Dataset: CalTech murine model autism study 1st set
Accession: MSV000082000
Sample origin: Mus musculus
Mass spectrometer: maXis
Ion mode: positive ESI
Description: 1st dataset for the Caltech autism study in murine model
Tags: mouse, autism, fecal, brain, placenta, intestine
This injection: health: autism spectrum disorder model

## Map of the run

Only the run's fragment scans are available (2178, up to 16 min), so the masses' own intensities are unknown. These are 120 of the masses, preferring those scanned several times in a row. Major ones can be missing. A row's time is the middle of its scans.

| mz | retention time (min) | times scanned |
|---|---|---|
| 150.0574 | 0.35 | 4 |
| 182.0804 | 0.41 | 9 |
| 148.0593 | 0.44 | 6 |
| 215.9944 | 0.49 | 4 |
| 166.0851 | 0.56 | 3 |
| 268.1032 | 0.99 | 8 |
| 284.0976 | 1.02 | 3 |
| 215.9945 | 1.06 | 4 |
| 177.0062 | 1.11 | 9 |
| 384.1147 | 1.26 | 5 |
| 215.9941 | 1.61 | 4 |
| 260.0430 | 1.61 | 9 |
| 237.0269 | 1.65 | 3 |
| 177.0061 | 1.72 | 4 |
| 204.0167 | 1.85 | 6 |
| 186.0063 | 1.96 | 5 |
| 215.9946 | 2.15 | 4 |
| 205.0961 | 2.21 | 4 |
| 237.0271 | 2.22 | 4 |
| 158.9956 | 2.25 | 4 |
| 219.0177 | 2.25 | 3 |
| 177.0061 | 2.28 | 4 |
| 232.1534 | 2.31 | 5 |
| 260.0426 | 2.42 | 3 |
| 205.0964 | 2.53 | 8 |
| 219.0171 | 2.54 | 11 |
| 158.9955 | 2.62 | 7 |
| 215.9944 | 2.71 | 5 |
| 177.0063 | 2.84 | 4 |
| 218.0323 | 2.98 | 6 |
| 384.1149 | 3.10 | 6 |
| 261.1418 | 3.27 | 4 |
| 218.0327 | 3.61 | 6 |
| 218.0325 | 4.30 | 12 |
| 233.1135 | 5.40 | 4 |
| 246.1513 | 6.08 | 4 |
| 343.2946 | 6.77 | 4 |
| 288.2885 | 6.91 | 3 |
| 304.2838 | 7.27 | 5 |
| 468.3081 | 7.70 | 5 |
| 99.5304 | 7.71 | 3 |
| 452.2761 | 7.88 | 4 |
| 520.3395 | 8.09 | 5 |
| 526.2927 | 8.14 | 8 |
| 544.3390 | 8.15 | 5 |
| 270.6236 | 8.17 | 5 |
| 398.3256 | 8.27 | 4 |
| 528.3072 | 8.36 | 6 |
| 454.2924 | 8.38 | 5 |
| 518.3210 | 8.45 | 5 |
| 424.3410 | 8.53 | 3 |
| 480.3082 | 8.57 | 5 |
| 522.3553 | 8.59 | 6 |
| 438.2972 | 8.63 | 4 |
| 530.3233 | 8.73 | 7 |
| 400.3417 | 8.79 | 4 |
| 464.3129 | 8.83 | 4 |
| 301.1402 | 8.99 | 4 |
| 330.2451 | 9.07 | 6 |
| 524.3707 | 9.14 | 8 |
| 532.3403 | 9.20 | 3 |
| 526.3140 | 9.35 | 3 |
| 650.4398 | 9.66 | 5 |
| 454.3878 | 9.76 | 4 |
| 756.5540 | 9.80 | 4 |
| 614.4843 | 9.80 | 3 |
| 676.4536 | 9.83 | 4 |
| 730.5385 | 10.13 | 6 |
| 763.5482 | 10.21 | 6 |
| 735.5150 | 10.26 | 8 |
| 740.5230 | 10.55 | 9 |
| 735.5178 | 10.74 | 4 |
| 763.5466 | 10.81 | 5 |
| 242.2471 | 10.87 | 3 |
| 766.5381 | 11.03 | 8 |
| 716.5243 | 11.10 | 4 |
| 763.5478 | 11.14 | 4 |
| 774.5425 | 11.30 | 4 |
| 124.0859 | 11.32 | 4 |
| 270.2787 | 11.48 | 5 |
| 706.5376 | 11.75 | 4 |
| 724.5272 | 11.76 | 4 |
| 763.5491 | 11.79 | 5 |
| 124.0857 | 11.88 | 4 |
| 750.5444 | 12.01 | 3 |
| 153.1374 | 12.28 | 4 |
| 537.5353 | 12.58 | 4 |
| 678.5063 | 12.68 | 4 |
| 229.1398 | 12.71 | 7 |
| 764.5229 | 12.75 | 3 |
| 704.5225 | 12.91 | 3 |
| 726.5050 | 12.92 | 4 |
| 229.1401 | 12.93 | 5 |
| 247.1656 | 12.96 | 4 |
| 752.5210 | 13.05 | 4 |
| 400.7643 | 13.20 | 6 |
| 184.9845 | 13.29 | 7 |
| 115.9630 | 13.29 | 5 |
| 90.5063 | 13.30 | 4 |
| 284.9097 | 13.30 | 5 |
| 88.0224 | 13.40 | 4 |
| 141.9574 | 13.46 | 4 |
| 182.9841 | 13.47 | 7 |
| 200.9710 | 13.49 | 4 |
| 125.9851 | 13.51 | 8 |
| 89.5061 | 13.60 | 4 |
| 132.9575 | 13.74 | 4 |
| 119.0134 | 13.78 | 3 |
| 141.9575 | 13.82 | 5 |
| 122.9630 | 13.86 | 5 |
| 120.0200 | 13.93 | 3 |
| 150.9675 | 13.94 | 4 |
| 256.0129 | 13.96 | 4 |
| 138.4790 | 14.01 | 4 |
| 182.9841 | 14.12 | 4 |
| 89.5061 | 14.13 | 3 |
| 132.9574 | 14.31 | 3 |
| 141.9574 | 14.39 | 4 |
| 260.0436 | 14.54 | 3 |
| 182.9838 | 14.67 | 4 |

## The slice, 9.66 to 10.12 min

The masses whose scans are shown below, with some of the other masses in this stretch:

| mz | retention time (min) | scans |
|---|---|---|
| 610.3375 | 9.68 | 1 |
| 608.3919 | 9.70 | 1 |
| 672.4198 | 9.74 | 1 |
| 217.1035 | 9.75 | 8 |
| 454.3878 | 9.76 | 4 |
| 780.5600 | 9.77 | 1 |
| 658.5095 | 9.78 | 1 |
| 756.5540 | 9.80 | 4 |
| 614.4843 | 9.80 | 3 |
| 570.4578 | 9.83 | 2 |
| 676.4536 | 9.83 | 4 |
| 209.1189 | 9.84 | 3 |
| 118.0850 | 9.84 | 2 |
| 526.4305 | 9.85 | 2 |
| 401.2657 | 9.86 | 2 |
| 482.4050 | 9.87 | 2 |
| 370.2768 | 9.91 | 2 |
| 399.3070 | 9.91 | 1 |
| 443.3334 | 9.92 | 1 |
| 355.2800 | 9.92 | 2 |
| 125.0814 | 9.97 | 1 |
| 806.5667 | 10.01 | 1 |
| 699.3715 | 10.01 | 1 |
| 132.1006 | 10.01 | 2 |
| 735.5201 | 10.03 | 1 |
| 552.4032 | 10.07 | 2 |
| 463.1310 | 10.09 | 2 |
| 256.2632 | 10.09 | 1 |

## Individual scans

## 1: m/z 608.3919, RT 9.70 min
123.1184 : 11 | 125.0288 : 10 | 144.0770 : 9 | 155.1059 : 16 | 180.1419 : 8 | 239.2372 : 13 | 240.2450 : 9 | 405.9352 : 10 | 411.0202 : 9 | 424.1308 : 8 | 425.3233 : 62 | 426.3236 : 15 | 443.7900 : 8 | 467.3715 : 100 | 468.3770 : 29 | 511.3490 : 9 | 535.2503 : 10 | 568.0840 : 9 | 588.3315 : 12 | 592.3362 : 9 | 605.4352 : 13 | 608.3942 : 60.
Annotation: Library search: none. Candidate ion formulas, none certain: C30H59NO9P+ 0.22; C37H54NO6+ 0.13. Neutral losses: C2H8NO4P to 467.3715.

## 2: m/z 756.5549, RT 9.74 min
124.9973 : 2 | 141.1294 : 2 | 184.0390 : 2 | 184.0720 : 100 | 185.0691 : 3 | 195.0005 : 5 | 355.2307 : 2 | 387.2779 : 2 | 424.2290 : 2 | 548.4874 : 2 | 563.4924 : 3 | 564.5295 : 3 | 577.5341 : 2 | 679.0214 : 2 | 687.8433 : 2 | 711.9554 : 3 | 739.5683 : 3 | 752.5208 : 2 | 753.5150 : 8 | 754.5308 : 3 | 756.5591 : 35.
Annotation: phosphatidylcholine; PC 34:3; C42H78NO8P; [M+H]+. Sum composition; the individual chains are not resolved.
Assigned peaks: m/z 184.0720 C5H15NO4P+

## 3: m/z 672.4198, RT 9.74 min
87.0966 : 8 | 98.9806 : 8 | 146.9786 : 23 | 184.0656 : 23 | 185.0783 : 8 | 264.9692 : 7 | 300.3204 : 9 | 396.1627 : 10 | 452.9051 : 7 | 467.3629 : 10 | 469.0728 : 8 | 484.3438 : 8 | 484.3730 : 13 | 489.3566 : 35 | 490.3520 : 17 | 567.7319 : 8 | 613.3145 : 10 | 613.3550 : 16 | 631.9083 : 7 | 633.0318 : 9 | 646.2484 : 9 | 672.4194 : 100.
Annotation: A weak lead: PC 25:1;O, C33H64NO9P, [M+Na]+.

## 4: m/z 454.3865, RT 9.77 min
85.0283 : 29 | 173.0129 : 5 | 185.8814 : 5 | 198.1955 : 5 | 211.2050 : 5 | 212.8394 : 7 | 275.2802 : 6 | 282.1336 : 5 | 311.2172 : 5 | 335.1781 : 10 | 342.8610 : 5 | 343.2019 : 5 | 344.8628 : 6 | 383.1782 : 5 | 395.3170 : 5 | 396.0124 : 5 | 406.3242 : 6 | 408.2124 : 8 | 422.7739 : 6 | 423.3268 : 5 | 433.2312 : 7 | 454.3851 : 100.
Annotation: The ion is C27H52NO4+. This scan alone may not settle the call.

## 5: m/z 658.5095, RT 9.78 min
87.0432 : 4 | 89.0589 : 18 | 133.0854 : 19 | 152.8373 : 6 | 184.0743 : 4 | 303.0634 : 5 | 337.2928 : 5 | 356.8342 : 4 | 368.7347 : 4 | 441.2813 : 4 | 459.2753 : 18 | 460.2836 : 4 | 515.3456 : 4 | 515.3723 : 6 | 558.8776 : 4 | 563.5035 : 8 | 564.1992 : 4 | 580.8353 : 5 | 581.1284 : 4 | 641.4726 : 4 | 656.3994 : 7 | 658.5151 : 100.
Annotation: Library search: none. No confident formula.

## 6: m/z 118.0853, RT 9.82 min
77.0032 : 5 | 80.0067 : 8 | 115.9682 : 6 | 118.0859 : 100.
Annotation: Best ion formula, uncertain: C5H12NO2+. This scan alone may not settle the call.

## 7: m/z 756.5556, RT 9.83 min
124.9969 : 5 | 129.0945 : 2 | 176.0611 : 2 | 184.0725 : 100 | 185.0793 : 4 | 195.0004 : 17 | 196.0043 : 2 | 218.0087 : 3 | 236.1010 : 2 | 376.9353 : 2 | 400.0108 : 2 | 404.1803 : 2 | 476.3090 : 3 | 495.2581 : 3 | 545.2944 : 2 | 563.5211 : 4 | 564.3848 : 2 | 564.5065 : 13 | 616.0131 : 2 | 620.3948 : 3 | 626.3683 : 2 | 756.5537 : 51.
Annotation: Level 3: PC 34:3 | C42H78NO8P | [M+H]+. Only the total of carbons and double bonds is known.
Assigned peaks: m/z 756.5537 C42H79NO8P+ precursor; m/z 564.5065 C32H71NO4P+; m/z 185.0793 C9H13O4+; m/z 184.0725 C5H15NO4P+

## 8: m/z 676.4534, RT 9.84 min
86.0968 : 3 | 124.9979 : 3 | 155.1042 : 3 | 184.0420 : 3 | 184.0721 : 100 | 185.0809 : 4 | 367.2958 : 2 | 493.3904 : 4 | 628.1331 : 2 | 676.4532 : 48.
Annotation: Likely formula C35H66NO9P ([M+H]+, ion C35H67NO9P+). Class: Glycerophospholipids.
Assigned peaks: m/z 676.4532 C35H67NO9P+ precursor; m/z 185.0809 C9H13O4+; m/z 184.0721 C5H15NO4P+

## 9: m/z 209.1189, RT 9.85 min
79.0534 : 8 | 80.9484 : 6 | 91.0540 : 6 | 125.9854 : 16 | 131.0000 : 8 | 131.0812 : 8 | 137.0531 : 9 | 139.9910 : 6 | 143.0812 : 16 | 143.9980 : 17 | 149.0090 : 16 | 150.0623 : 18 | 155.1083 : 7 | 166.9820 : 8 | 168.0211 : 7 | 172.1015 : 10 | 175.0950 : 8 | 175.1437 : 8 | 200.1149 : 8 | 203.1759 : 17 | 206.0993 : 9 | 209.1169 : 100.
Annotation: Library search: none. No confident formula.

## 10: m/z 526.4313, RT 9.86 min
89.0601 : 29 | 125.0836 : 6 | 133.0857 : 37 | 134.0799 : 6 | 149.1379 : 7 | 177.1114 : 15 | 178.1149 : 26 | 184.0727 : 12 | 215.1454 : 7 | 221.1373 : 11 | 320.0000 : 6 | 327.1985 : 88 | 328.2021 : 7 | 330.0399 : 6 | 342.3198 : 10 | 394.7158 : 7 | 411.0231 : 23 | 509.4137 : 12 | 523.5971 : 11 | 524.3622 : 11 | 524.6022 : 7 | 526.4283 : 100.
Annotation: Best ion formula, uncertain: C27H60NO8+. This spectrum alone may not be enough to confirm it.
Assigned peaks: m/z 526.4283 C27H60NO8+ precursor; m/z 327.1985 C14H31O8+

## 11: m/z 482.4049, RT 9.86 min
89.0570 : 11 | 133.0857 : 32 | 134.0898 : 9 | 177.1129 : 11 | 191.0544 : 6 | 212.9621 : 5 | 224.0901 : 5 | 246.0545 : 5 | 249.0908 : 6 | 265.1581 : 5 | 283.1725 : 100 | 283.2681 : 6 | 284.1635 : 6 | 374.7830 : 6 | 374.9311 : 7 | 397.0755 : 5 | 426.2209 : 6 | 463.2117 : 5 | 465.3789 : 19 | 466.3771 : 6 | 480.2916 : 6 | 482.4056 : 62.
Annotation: Likely formula C25H52O7 ([M+NH4]+, ion C25H56NO7+). This scan alone may not settle the call.
Assigned peaks: m/z 482.4056 C25H56NO7+ precursor; m/z 465.3789 C25H53O7+ (loss of NH3); m/z 283.1725 C12H27O7+
Chance of each structure for C25H52O7 [M+NH4]+: CCCCCCCCCCCCCOCCOCCOCCOCCOCCOCCO, p=0.20; CCCCCCCCCCCC(C)OCCOCCOCCOCCOCCOCCO (in silico), p=0.09; something else, p=0.71

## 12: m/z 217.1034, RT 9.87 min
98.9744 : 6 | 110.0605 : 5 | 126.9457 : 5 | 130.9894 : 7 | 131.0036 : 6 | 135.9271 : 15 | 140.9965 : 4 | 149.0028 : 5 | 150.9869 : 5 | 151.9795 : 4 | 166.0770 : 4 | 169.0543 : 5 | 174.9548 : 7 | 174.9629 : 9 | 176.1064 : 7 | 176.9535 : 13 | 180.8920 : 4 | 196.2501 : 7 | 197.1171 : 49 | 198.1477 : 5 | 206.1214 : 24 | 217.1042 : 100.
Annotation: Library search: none. No confident formula.

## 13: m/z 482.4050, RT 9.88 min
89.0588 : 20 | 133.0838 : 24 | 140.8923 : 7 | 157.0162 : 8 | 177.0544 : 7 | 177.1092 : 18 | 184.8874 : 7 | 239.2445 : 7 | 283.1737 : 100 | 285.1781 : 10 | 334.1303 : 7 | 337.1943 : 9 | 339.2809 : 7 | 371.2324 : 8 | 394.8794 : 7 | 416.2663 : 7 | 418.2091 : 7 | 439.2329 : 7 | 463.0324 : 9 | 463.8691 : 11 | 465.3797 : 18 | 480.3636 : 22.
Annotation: Likely formula C25H52O7 ([M+NH4]+, ion C25H56NO7+). This scan alone may not settle the call.
Assigned peaks: m/z 283.1737 C12H27O7+
Chance of each structure for C25H52O7 [M+NH4]+: CCCCCCCCCCCCCOCCOCCOCCOCCOCCOCCO, p=0.20; CCCCCCCCCCCC(C)OCCOCCOCCOCCOCCOCCO (in silico), p=0.09; something else, p=0.71

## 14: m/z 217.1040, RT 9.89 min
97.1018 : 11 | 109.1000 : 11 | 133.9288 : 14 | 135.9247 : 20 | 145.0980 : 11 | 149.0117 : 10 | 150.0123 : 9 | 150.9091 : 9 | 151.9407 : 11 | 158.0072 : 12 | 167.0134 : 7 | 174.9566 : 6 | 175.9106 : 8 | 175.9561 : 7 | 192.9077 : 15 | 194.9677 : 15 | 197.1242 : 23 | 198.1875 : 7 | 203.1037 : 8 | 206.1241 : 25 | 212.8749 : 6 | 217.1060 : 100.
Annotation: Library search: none. No confident formula.

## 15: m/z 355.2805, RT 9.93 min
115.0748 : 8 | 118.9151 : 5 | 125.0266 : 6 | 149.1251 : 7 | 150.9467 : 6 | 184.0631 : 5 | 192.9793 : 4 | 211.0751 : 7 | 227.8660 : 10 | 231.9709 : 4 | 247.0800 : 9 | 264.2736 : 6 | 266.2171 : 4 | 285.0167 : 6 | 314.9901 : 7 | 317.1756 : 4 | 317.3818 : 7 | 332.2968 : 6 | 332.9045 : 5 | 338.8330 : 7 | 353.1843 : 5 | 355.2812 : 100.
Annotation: Best ion formula, uncertain: C19H40NaO4+. This ion alone may not settle the call.

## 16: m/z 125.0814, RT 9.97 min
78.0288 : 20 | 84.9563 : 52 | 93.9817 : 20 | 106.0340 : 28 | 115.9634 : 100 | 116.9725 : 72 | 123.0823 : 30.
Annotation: Reads as inorganic or metal-containing ion.

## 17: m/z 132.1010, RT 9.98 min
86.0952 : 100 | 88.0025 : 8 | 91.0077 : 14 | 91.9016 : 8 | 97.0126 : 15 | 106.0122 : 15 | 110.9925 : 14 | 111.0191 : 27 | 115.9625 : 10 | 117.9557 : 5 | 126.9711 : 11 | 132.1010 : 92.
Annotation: Likely formula C6H13NO2 ([M+H]+, ion C6H14NO2+).
Assigned peaks: m/z 132.1010 C6H14NO2+ precursor; m/z 86.0952 C5H12N+ (loss of CH2O2)
Chance of each structure for C6H13NO2 [M+H]+: Leucine, CC(C)CC(N)C(=O)O, p=0.22; Isoleucine, CCC(C)C(N)C(=O)O, p=0.09; something else, p=0.69

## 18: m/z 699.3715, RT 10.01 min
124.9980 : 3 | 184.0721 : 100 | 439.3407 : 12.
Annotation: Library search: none. Candidate ion formulas, none certain: C38H50F3N4O5+ 0.42.

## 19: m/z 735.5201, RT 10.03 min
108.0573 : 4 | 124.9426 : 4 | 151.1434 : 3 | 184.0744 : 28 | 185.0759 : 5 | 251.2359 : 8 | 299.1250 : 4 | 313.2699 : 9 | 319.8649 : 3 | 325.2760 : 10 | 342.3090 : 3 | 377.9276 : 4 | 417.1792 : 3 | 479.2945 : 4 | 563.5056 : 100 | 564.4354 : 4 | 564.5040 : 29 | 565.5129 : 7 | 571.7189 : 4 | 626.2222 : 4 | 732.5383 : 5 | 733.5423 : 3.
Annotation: Best ion formula, uncertain: C39H76O10P+.

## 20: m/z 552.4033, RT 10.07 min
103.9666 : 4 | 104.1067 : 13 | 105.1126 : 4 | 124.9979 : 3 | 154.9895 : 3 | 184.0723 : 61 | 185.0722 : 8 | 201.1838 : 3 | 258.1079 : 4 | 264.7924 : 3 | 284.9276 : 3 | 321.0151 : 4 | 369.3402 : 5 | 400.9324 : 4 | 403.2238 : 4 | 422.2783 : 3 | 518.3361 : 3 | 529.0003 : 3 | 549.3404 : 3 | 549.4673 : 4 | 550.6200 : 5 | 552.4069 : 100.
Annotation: [M+H]+ of LPC 20:0, C28H58NO7P (rule-based lipid annotation). The spectrum gives chain length, not branching or attachment site.
Assigned peaks: m/z 258.1079 C8H21NO6P+; m/z 201.1838 C12H25O2+; m/z 184.0723 C5H15NO4P+; m/z 154.9895 C6H4O3P+; m/z 104.1067 C5H14NO+

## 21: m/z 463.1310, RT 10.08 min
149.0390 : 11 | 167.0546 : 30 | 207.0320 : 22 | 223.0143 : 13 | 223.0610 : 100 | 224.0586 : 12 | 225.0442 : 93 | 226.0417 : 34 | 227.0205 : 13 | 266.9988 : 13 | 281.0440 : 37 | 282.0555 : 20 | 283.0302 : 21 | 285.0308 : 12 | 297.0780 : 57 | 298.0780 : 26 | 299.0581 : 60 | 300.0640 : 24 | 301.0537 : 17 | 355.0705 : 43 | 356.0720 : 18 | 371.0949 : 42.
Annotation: Reads as siloxane background ion.

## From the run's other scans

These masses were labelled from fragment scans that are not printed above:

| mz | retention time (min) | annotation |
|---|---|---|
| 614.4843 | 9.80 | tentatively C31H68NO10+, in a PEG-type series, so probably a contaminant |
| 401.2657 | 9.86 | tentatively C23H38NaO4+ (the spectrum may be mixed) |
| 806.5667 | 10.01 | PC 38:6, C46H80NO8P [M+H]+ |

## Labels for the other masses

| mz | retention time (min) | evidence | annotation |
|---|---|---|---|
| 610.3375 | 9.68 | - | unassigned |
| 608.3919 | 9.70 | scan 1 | unassigned |
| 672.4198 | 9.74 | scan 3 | tentatively PC 25:1;O, C33H64NO9P [M+Na]+ |
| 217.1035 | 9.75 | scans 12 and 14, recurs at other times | unassigned (perhaps background, or a peak's tail) |
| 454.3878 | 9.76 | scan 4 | probably C27H52NO4+ |
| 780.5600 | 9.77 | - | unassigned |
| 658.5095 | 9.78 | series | probably a PEG-type polymer or detergent, in a series with steps of C2H4O |
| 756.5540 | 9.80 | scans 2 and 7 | PC 34:3, C42H78NO8P [M+H]+ |
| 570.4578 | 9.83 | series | probably a PEG-type polymer or detergent, in a series with steps of C2H4O |
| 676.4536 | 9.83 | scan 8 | probably C35H66NO9P [M+H]+ |
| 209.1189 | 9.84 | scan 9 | unassigned |
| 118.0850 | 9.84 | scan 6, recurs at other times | tentatively C5H12NO2+ (perhaps background, or a peak's tail) |
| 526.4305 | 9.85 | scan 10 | tentatively C27H60NO8+, in a PEG-type series, so probably a contaminant |
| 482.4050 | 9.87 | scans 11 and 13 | probably C25H52O7 [M+NH4]+, in a PEG-type series, so probably a contaminant |
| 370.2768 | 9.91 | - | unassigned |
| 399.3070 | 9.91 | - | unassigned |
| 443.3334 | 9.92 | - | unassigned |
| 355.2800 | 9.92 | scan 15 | tentatively C19H40NaO4+ |
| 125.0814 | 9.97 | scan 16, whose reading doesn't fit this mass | unassigned |
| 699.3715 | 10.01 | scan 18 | unassigned |
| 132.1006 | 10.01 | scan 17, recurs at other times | probably C6H13NO2 [M+H]+ (perhaps background, or a peak's tail) |
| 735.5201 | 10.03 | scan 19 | tentatively C39H76O10P+ |
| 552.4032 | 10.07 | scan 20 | LPC 20:0, C28H58NO7P [M+H]+ |
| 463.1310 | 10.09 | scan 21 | probably a siloxane background ion |
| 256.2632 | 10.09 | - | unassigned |